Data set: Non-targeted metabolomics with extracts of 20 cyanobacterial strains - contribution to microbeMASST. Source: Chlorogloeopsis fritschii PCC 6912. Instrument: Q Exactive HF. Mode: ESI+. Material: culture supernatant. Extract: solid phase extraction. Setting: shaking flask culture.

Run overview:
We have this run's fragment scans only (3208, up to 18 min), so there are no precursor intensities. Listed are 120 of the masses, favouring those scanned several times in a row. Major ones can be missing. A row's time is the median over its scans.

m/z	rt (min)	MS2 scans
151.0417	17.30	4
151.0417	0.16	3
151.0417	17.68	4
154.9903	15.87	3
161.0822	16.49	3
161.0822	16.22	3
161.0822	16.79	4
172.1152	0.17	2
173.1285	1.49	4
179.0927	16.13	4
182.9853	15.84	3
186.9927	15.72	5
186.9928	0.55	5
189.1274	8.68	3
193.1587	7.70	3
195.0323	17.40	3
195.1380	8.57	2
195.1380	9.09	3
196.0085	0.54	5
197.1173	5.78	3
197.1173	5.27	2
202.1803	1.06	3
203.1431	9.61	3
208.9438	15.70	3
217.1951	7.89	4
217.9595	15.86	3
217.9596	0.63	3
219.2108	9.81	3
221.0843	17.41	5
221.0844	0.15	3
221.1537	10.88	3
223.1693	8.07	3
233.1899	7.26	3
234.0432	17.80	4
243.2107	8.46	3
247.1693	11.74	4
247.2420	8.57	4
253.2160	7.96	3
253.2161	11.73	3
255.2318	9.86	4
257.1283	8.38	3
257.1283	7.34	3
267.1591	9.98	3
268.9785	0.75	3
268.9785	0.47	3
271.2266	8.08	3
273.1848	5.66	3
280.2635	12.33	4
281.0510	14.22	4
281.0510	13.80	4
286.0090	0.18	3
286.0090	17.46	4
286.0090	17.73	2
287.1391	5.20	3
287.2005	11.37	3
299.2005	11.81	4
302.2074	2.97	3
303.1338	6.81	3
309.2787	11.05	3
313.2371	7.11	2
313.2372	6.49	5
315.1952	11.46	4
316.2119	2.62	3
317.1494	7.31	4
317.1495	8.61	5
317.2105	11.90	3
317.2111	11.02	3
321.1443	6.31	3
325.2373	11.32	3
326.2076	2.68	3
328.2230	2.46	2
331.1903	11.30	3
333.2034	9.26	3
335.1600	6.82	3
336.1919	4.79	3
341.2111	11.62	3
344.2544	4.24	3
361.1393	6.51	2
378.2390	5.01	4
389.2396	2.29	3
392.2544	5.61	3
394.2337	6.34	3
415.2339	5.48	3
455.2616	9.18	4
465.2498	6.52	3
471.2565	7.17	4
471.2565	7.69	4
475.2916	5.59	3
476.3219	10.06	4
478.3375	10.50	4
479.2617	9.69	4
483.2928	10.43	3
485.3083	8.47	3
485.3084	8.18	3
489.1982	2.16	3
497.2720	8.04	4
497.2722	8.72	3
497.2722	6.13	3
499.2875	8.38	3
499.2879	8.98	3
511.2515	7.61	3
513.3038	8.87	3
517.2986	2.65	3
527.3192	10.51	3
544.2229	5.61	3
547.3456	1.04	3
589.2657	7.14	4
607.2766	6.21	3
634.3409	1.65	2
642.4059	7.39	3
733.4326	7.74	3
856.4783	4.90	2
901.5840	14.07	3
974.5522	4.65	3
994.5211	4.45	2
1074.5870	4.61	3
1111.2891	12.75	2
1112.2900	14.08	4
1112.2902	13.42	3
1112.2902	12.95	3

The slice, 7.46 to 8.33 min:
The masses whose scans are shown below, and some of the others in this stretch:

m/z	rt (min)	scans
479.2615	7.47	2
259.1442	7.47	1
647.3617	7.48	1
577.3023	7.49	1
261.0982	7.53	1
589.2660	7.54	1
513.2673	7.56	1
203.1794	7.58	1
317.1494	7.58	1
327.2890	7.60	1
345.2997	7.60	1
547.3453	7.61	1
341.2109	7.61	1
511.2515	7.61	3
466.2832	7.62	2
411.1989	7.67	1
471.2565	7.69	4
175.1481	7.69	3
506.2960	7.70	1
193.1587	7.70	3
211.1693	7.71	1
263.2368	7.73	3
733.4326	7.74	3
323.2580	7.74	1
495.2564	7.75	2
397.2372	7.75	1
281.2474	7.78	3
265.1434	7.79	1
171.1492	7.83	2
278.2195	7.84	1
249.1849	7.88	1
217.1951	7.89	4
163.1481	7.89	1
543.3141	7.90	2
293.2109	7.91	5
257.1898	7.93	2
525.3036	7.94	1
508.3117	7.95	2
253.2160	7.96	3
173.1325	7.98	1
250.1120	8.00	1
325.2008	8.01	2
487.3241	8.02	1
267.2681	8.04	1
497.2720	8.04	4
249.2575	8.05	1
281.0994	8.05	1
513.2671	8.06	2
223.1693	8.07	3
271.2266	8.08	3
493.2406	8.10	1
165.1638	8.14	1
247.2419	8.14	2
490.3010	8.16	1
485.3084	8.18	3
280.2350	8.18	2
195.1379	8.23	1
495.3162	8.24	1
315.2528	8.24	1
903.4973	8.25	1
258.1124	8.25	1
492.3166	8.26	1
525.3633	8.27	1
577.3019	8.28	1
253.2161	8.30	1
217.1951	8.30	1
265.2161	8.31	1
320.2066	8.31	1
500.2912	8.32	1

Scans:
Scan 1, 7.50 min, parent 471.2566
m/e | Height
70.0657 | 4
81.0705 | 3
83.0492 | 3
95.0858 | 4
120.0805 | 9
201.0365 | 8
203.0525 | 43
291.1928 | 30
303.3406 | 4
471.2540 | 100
Low-mass fragments fit 95.0858 C7H11+, 83.0492 C5H7O+, 81.0705 C6H9+, 70.0657 C4H8N+.

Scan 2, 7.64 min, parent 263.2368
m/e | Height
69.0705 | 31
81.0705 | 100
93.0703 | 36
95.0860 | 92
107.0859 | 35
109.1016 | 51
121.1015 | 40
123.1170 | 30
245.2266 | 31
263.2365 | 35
Composition C18H31O+; not identified further. Likely class: Fatty Acyls.
Peaks:
- 69.0705: C5H9+
- 81.0705: C6H9+
- 93.0703: C7H9+
- 95.0860: C7H11+
- 107.0859: C8H11+
- 109.1016: C8H13+
- 121.1015: C9H13+
- 123.1170: C9H15+
- 245.2266: C18H29+ (loss of H2O)
- 263.2365: C18H31O+ (precursor)

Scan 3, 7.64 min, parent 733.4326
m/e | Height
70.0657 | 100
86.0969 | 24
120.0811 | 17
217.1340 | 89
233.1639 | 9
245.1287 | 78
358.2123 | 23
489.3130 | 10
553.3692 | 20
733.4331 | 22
Ion C37H61N6O7S+, likely [M+H]+ of C37H60N6O7S; structure open. Likely class: Polypeptides.
Peaks:
- 70.0657: C4H8N+
- 86.0969: C5H12N+
- 120.0811: C8H10N+
- 217.1340: C13H17N2O+
- 245.1287: C14H17N2O2+
- 358.2123: C12H32N5O5S+
- 553.3692: C31H49N6OS+
- 733.4331: C37H61N6O7S+ (precursor)

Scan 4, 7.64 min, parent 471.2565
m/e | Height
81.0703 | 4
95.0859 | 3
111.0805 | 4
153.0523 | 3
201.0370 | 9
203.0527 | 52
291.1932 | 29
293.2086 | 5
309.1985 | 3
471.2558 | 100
Ion C22H40NaO9+, likely [M+Na]+ of C22H40O9; structure open.
Peaks:
- 81.0703: C6H9+
- 95.0859: C7H11+
- 111.0805: C7H11O+
- 153.0523: C6H10NaO3+
- 201.0370: C6H10NaO6+
- 203.0527: C6H12NaO6+
- 291.1932: C16H28NaO3+
- 293.2086: C16H30NaO3+
- 471.2558: C22H40NaO9+ (precursor)

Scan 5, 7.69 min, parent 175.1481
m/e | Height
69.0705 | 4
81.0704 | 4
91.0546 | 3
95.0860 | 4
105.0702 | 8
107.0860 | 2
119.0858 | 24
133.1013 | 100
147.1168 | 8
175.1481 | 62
Composition C13H19+; not identified further.
Peaks:
- 69.0705: C5H9+
- 81.0704: C6H9+ (loss of C7H10)
- 95.0860: C7H11+ (loss of C6H8)
- 105.0702: C8H9+ (loss of C5H10)
- 119.0858: C9H11+ (loss of C4H8)
- 133.1013: C10H13+ (loss of C3H6)
- 147.1168: C11H15+ (loss of C2H4)
- 175.1481: C13H19+ (precursor)

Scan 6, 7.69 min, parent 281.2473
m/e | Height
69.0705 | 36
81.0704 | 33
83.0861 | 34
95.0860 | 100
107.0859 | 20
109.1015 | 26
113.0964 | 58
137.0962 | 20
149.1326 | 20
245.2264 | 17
Composition C18H33O2+; not identified further. Likely class: Fatty Acyls.
Peaks:
- 69.0705: C5H9+
- 81.0704: C6H9+
- 83.0861: C6H11+
- 95.0860: C7H11+
- 107.0859: C8H11+
- 109.1015: C8H13+
- 113.0964: C7H13O+
- 137.0962: C9H13O+
- 149.1326: C11H17+
- 245.2264: C18H29+ (loss of 2 H2O)

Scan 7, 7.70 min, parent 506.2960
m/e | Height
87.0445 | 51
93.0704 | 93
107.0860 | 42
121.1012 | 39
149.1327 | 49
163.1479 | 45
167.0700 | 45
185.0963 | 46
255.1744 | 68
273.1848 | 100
Composition C24H44NO10+; not identified further. Another ion of the same compound would help confirm this.
Peaks:
- 87.0445: C4H7O2+
- 93.0704: C7H9+
- 107.0860: C8H11+
- 121.1012: C9H13+
- 149.1327: C11H17+
- 163.1479: C12H19+
- 167.0700: C9H11O3+
- 185.0963: C13H13O+
- 255.1744: C18H23O+
- 273.1848: C18H25O2+

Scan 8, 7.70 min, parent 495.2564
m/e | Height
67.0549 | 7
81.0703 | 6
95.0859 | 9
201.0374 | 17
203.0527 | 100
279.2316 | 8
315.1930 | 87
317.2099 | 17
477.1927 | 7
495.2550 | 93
Ion C24H40NaO9+, likely [M+Na]+ of C24H40O9; structure open.
Peaks:
- 67.0549: C5H7+
- 81.0703: C6H9+
- 95.0859: C7H11+
- 201.0374: C6H10NaO6+
- 203.0527: C6H12NaO6+
- 315.1930: C18H28NaO3+
- 317.2099: C18H30NaO3+
- 495.2550: C24H40NaO9+ (precursor)

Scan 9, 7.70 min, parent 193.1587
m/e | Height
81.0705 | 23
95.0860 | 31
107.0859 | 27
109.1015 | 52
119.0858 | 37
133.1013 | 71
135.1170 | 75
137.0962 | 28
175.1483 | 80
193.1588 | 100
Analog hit: 12-Hydroxy lauric acid | O=C(O)CCCCCCCCCCCO | [M+H-2H2O]+ | delta +12.0000 | +C. That gives C13H21O+. The link is tentative.
Peaks:
- 81.0705: C6H9+
- 95.0860: C7H11+ (loss of C6H10O)
- 107.0859: C8H11+ (loss of C5H10O)
- 109.1015: C8H13+ (loss of C5H8O)
- 119.0858: C9H11+ (loss of C4H10O)
- 133.1013: C10H13+ (loss of C3H8O)
- 135.1170: C10H15+ (loss of C3H6O)
- 137.0962: C9H13O+ (loss of C4H8)
- 175.1483: C13H19+ (loss of H2O)
- 193.1588: C13H21O+ (precursor)

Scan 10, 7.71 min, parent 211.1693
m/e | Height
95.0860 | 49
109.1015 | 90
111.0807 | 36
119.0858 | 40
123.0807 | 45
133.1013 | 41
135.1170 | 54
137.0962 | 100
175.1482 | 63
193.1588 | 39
Composition C13H23O2+; not identified further.
Peaks:
- 95.0860: C7H11+
- 109.1015: C8H13+
- 111.0807: C7H11O+
- 123.0807: C8H11O+ (loss of C5H12O)
- 133.1013: C10H13+
- 135.1170: C10H15+ (loss of C3H8O2)
- 137.0962: C9H13O+ (loss of C4H10O)
- 175.1482: C13H19+ (loss of 2 H2O)
- 193.1588: C13H21O+ (loss of H2O)

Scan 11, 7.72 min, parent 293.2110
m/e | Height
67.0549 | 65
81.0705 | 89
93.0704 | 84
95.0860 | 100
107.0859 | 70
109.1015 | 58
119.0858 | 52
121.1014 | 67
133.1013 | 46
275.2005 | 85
Composition C18H29O3+; not identified further. Likely class: Fatty Acyls.
Peaks:
- 67.0549: C5H7+
- 81.0705: C6H9+
- 93.0704: C7H9+
- 95.0860: C7H11+
- 107.0859: C8H11+
- 109.1015: C8H13+
- 119.0858: C9H11+
- 121.1014: C9H13+
- 133.1013: C10H13+
- 275.2005: C18H27O2+ (loss of H2O)

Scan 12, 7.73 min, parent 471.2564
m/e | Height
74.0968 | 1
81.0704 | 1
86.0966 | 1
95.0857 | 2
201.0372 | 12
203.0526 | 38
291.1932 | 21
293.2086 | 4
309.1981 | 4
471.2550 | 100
Ion C22H40NaO9+, likely [M+Na]+ of C22H40O9; structure open.
Peaks:
- 95.0857: C7H11+
- 201.0372: C6H10NaO6+
- 203.0526: C6H12NaO6+
- 291.1932: C16H28NaO3+
- 293.2086: C16H30NaO3+
- 471.2550: C22H40NaO9+ (precursor)

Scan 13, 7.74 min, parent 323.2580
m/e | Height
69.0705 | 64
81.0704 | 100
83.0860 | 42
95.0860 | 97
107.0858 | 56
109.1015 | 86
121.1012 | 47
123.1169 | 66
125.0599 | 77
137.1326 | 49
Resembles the [M+H-H2O]+ spectrum of FA 18:1;O2 (m/z 297.2424); the precursor differs by +C2H2. That gives C20H35O3+. Likely change: C2H2 more (two carbons and a double bond). The scaffold is a hypothesis.
Peaks:
- 69.0705: C5H9+
- 81.0704: C6H9+
- 83.0860: C6H11+
- 95.0860: C7H11+
- 107.0858: C8H11+
- 109.1015: C8H13+
- 121.1012: C9H13+
- 123.1169: C9H15+
- 137.1326: C10H17+

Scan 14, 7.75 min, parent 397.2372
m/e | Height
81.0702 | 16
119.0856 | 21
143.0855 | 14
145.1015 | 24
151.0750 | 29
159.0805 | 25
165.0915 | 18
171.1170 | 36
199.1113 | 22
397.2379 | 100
Ion C25H33O4+, likely [M+H]+ of C25H32O4; structure open. Likely class: Prenol lipids.
Peaks:
- 81.0702: C6H9+
- 119.0856: C9H11+
- 143.0855: C11H11+
- 145.1015: C11H13+
- 151.0750: C9H11O2+
- 159.0805: C11H11O+
- 165.0915: C10H13O2+
- 171.1170: C13H15+
- 199.1113: C14H15O+
- 397.2379: C25H33O4+ (precursor)

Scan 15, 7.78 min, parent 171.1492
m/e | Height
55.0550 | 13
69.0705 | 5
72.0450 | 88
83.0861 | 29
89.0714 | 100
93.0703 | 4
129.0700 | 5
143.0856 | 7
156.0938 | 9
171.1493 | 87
Ion C9H19N2O+, likely [M+H]+ of C9H18N2O; structure open.
Peaks:
- 55.0550: C4H7+
- 69.0705: C5H9+
- 72.0450: C3H6NO+ (loss of C6H13N)
- 83.0861: C6H11+ (loss of C3H8N2O)
- 89.0714: C3H9N2O+ (loss of C6H10)
- 93.0703: C7H9+
- 171.1493: C9H19N2O+ (precursor)
Chance of each structure for C9H18N2O [M+H]+:
- 3-Cyclohexyl-1,1-dimethylurea, CN(C)C(=O)NC1CCCCC1: 0.49
- other: 0.51

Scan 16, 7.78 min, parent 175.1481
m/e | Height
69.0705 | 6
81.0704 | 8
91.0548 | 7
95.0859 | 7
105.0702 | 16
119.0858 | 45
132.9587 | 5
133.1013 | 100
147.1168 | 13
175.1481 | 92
Composition C13H19+; not identified further.
Peaks:
- 69.0705: C5H9+
- 81.0704: C6H9+ (loss of C7H10)
- 91.0548: C7H7+ (loss of C6H12)
- 95.0859: C7H11+ (loss of C6H8)
- 105.0702: C8H9+ (loss of C5H10)
- 119.0858: C9H11+ (loss of C4H8)
- 133.1013: C10H13+ (loss of C3H6)
- 147.1168: C11H15+ (loss of C2H4)
- 175.1481: C13H19+ (precursor)

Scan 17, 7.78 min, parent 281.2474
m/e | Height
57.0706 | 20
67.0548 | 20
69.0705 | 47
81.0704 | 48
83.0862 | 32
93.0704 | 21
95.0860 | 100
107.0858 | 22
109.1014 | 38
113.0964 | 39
Composition C18H33O2+; not identified further.
Peaks:
- 57.0706: C4H9+
- 67.0548: C5H7+
- 69.0705: C5H9+
- 81.0704: C6H9+
- 83.0862: C6H11+
- 93.0704: C7H9+
- 95.0860: C7H11+
- 107.0858: C8H11+
- 109.1014: C8H13+
- 113.0964: C7H13O+

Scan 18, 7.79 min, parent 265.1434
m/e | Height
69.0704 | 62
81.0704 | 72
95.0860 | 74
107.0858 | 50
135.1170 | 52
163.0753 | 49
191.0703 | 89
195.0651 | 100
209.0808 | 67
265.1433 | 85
Composition C15H21O4+; not identified further.
Peaks:
- 69.0704: C5H9+
- 81.0704: C6H9+
- 95.0860: C7H11+
- 107.0858: C8H11+
- 135.1170: C10H15+
- 163.0753: C10H11O2+
- 191.0703: C11H11O3+ (loss of C4H10O)
- 195.0651: C10H11O4+ (loss of C5H10)
- 209.0808: C11H13O4+ (loss of C4H8)
- 265.1433: C15H21O4+ (precursor)

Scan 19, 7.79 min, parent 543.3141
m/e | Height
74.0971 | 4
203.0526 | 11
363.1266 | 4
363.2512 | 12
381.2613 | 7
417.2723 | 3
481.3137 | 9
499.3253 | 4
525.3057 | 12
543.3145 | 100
Ion C26H48NaO10+, likely [M+Na]+ of C26H48O10; structure open.
Peaks:
- 203.0526: C6H12NaO6+
- 363.1266: C13H24NaO10+
- 363.2512: C20H36NaO4+
- 381.2613: C20H38NaO5+
- 481.3137: C25H46NaO7+ (loss of CH2O3)
- 499.3253: C25H48NaO8+ (loss of CO2)
- 525.3057: C26H46NaO9+ (loss of H2O)
- 543.3145: C26H48NaO10+ (precursor)

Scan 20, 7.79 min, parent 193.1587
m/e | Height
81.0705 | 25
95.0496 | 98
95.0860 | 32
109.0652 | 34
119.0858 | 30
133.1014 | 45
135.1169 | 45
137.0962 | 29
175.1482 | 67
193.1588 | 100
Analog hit: 12-Hydroxy lauric acid | O=C(O)CCCCCCCCCCCO | [M+H-2H2O]+ | delta +12.0000 | +C. That gives C13H21O+. The link is tentative.
Peaks:
- 81.0705: C6H9+
- 95.0496: C6H7O+ (loss of C7H14)
- 95.0860: C7H11+ (loss of C6H10O)
- 109.0652: C7H9O+ (loss of C6H12)
- 119.0858: C9H11+ (loss of C4H10O)
- 133.1014: C10H13+ (loss of C3H8O)
- 135.1169: C10H15+ (loss of C3H6O)
- 137.0962: C9H13O+ (loss of C4H8)
- 175.1482: C13H19+ (loss of H2O)
- 193.1588: C13H21O+ (precursor)

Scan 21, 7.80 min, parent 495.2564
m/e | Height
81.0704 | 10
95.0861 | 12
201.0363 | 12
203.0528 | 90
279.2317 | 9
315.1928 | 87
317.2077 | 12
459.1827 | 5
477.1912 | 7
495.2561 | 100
Ion C24H40NaO9+, likely [M+Na]+ of C24H40O9; structure open.
Peaks:
- 81.0704: C6H9+
- 95.0861: C7H11+
- 203.0528: C6H12NaO6+
- 279.2317: C18H31O2+
- 495.2561: C24H40NaO9+ (precursor)

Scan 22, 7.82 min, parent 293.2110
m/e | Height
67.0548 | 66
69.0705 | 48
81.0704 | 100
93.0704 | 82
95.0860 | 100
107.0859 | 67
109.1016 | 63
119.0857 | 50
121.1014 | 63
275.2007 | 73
Composition C18H29O3+; not identified further. Likely class: Fatty Acyls.
Peaks:
- 67.0548: C5H7+
- 69.0705: C5H9+
- 81.0704: C6H9+
- 93.0704: C7H9+
- 95.0860: C7H11+
- 107.0859: C8H11+
- 109.1016: C8H13+
- 119.0857: C9H11+
- 121.1014: C9H13+
- 275.2007: C18H27O2+ (loss of H2O)

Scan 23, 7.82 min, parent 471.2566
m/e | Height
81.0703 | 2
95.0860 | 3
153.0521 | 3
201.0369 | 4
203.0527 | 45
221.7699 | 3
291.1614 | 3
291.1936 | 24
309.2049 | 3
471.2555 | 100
Ion C22H40NaO9+, likely [M+Na]+ of C22H40O9; structure open.
Peaks:
- 81.0703: C6H9+
- 95.0860: C7H11+
- 153.0521: C6H10NaO3+
- 201.0369: C6H10NaO6+
- 203.0527: C6H12NaO6+
- 291.1936: C16H28NaO3+
- 309.2049: C16H30NaO4+
- 471.2555: C22H40NaO9+ (precursor)

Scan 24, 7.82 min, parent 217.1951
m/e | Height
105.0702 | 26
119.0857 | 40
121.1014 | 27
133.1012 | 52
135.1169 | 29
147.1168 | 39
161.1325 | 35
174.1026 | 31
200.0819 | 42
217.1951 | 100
Composition C16H25+; not identified further.
Peaks:
- 105.0702: C8H9+
- 119.0857: C9H11+ (loss of C7H14)
- 121.1014: C9H13+ (loss of C7H12)
- 133.1012: C10H13+ (loss of C6H12)
- 135.1169: C10H15+ (loss of C6H10)
- 147.1168: C11H15+ (loss of C5H10)
- 161.1325: C12H17+ (loss of C4H8)
- 217.1951: C16H25+ (precursor)

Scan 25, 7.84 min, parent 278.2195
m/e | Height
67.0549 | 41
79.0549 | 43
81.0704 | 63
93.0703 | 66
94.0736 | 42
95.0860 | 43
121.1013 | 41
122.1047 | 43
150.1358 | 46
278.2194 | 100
Composition C18H29O2+; not identified further. What was isolated is the M+1 isotope of that ion.

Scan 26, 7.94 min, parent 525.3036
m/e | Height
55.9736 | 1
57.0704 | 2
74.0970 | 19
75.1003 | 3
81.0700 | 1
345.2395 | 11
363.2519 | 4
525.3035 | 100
Precursor loses C6H10O5 to 363.2519. Low-mass fragments fit 81.0700 C6H9+, 74.0970 C4H12N+, 57.0704 C4H9+.

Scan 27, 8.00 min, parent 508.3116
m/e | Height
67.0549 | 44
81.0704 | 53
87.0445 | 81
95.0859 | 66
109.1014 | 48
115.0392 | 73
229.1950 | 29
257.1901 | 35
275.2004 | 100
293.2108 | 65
Ion C24H46NO10+, likely [M+NH4]+ of C24H42O10; structure open. Another ion of the same compound would help confirm this.
Peaks:
- 67.0549: C5H7+
- 81.0704: C6H9+
- 87.0445: C4H7O2+
- 95.0859: C7H11+
- 109.1014: C8H13+
- 115.0392: C5H7O3+
- 229.1950: C17H25+
- 257.1901: C18H25O+
- 275.2004: C18H27O2+

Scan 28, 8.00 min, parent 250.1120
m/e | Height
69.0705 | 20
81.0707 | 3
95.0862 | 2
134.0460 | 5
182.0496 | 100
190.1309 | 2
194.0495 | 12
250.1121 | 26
[M+H]+ of C11H15N5S; best candidate, uncertain: N-(3-methylbut-2-enyl)-2-methylsulfanyl-7H-purin-6-amine, CSc1nc(NCC=C(C)C)c2[nH]cnc2n1.
Peaks:
- 69.0705: C5H9+
- 134.0460: C5H4N5+
- 182.0496: C6H8N5S+ (loss of C5H8)
- 194.0495: C7H8N5S+ (loss of C4H8)
- 250.1121: C11H16N5S+ (precursor)
Chance of each structure for C11H15N5S [M+H]+:
- N-(3-methylbut-2-enyl)-2-methylsulfanyl-7H-purin-6-amine, CSc1nc(NCC=C(C)C)c2[nH]cnc2n1: 0.61
- other: 0.39

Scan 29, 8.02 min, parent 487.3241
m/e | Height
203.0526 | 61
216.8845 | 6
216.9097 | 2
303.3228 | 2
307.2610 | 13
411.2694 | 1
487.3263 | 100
Composition C24H48NaO8+; not identified further. Likely class: Fatty Acyls.
Peaks:
- 203.0526: C6H12NaO6+
- 307.2610: C18H36NaO2+
- 487.3263: C24H48NaO8+ (precursor)
Chance of each structure for C24H48O8 [M+Na]+:
- [(2R,3R,4R,5S)-1,2,3,4,5,6-hexahydroxyhexyl] octadecanoate, CCCCCCCCCCCCCCCCCC(=O)OC(O)C(O)C(O)C(O)C(O)CO: 0.11
- other: 0.89

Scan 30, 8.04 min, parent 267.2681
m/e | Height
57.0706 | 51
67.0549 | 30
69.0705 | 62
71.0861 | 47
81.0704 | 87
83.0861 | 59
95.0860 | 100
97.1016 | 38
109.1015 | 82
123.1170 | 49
Composition C18H35O+; not identified further. Likely class: Fatty Acyls.
Peaks:
- 57.0706: C4H9+
- 67.0549: C5H7+
- 69.0705: C5H9+
- 71.0861: C5H11+
- 81.0704: C6H9+
- 83.0861: C6H11+
- 95.0860: C7H11+
- 97.1016: C7H13+
- 109.1015: C8H13+
- 123.1170: C9H15+

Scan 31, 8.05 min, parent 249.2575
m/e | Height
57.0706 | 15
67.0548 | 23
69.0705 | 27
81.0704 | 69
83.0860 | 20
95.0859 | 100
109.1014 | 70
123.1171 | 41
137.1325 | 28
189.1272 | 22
Composition C18H33+; not identified further.
Peaks:
- 57.0706: C4H9+
- 67.0548: C5H7+
- 69.0705: C5H9+
- 81.0704: C6H9+
- 83.0860: C6H11+
- 95.0859: C7H11+
- 109.1014: C8H13+
- 123.1171: C9H15+
- 137.1325: C10H17+

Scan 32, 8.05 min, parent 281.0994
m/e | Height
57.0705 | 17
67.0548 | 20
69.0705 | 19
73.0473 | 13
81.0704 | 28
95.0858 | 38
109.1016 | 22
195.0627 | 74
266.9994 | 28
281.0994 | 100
Best ion formula, uncertain: C12H18NaO6+.
Peaks:
- 57.0705: C4H9+
- 67.0548: C5H7+
- 69.0705: C5H9+
- 81.0704: C6H9+
- 95.0858: C7H11+
- 109.1016: C8H13+
- 195.0627: C8H12NaO4+ (loss of C4H6O2)
- 281.0994: C12H18NaO6+ (precursor)

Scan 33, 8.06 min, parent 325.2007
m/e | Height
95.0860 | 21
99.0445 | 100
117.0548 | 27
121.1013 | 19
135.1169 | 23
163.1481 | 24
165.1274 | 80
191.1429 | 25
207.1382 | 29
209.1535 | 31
Composition C18H29O5+; not identified further.
Peaks:
- 95.0860: C7H11+
- 99.0445: C5H7O2+
- 117.0548: C5H9O3+
- 121.1013: C9H13+
- 135.1169: C10H15+
- 163.1481: C12H19+
- 165.1274: C11H17O+
- 191.1429: C13H19O+
- 207.1382: C13H19O2+
- 209.1535: C13H21O2+

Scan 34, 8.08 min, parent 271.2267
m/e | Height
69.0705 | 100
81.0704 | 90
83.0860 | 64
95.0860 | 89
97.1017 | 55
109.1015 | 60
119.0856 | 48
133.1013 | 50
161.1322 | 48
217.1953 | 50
Composition C16H31O3+; not identified further. Likely class: Fatty Acyls.
Peaks:
- 69.0705: C5H9+
- 81.0704: C6H9+
- 83.0860: C6H11+
- 95.0860: C7H11+
- 97.1017: C7H13+
- 109.1015: C8H13+
- 119.0856: C9H11+
- 133.1013: C10H13+
- 217.1953: C16H25+ (loss of 3 H2O)

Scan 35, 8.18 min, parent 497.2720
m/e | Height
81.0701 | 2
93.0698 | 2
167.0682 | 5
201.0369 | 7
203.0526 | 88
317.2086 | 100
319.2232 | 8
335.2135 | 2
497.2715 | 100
Ion C24H42NaO9+, likely [M+Na]+ of C24H42O9; structure open.

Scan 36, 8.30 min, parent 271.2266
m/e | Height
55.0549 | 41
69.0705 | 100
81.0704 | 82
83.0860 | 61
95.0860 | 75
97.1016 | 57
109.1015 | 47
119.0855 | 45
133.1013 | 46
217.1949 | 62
Level 3: related to the [M+H]+ ion of Nephrosteranic acid, CCCCCCCCCCCC1OC(=O)C(C)C1C(=O)O, with -CO (-27.9949 Da). That gives C16H30O3 ([M+H]+). The formula is firmer than the structure.
Peaks:
- 55.0549: C4H7+
- 69.0705: C5H9+
- 81.0704: C6H9+
- 83.0860: C6H11+
- 95.0860: C7H11+
- 97.1016: C7H13+
- 109.1015: C8H13+
- 119.0855: C9H11+
- 133.1013: C10H13+
- 217.1949: C16H25+ (loss of 3 H2O)

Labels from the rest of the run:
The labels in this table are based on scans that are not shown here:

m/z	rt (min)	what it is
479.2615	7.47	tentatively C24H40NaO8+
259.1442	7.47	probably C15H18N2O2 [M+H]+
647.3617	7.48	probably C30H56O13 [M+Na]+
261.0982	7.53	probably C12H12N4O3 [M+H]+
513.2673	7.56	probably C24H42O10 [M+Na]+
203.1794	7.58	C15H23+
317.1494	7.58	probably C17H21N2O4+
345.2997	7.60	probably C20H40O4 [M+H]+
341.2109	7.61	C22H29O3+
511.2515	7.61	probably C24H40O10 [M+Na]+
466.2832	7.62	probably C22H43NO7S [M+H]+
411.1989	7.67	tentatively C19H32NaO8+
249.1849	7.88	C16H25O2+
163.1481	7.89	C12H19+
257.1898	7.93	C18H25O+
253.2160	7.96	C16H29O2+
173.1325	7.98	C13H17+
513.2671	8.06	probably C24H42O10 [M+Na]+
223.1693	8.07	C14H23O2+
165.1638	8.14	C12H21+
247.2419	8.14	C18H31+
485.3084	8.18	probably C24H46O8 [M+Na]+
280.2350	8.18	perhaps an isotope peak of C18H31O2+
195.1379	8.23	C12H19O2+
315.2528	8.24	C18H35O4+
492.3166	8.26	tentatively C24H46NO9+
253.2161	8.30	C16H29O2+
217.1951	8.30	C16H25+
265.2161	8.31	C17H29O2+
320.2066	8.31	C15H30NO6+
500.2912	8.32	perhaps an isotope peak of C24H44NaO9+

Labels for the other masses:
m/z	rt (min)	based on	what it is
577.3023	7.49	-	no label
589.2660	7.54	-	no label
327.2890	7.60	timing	probably [M+H-H2O]+ of the molecule that gives 345.2997 (C20H40O4)
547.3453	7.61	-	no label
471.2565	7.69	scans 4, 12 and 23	probably C22H40O9 [M+Na]+
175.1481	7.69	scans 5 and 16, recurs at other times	C13H19+ (perhaps background, or a peak's tail)
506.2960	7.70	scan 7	probably C24H44NO10+
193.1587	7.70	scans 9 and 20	C13H21O+
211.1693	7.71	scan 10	C13H23O2+
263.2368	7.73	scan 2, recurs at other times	C18H31O+ (perhaps background, or a peak's tail)
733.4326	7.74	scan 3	probably C37H60N6O7S [M+H]+
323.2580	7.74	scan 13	C20H35O3+
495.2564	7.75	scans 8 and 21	probably C24H40O9 [M+Na]+
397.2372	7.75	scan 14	probably C25H32O4 [M+H]+
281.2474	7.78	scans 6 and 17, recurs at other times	C18H33O2+ (perhaps background, or a peak's tail)
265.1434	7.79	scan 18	C15H21O4+
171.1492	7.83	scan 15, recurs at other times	probably C9H18N2O [M+H]+ (perhaps background, or a peak's tail)
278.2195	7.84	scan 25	perhaps an isotope peak of C18H29O2+
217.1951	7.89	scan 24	C16H25+
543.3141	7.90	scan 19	probably C26H48O10 [M+Na]+
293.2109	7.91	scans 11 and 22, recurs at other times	C18H29O3+ (perhaps background, or a peak's tail)
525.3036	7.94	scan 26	no label
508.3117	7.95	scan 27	probably C24H42O10 [M+NH4]+
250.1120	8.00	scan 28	tentatively N-(3-methylbut-2-enyl)-2-methylsulfanyl-7H-purin-6-amine, C11H15N5S [M+H]+
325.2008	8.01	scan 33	C18H29O5+
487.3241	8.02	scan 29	C24H48NaO8+
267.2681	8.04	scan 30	C18H35O+
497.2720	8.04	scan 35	probably C24H42O9 [M+Na]+
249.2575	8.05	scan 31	C18H33+
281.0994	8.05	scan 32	tentatively C12H18NaO6+
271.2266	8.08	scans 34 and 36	probably C16H30O3 [M+H]+
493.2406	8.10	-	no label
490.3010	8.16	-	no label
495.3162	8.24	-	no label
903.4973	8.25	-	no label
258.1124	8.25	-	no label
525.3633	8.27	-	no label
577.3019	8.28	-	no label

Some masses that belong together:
- At 7.60 min, 2 masses probably come from one molecule, C20H40O4: 345.2997 [M+H]+ and 327.2890 [M+H-H2O]+.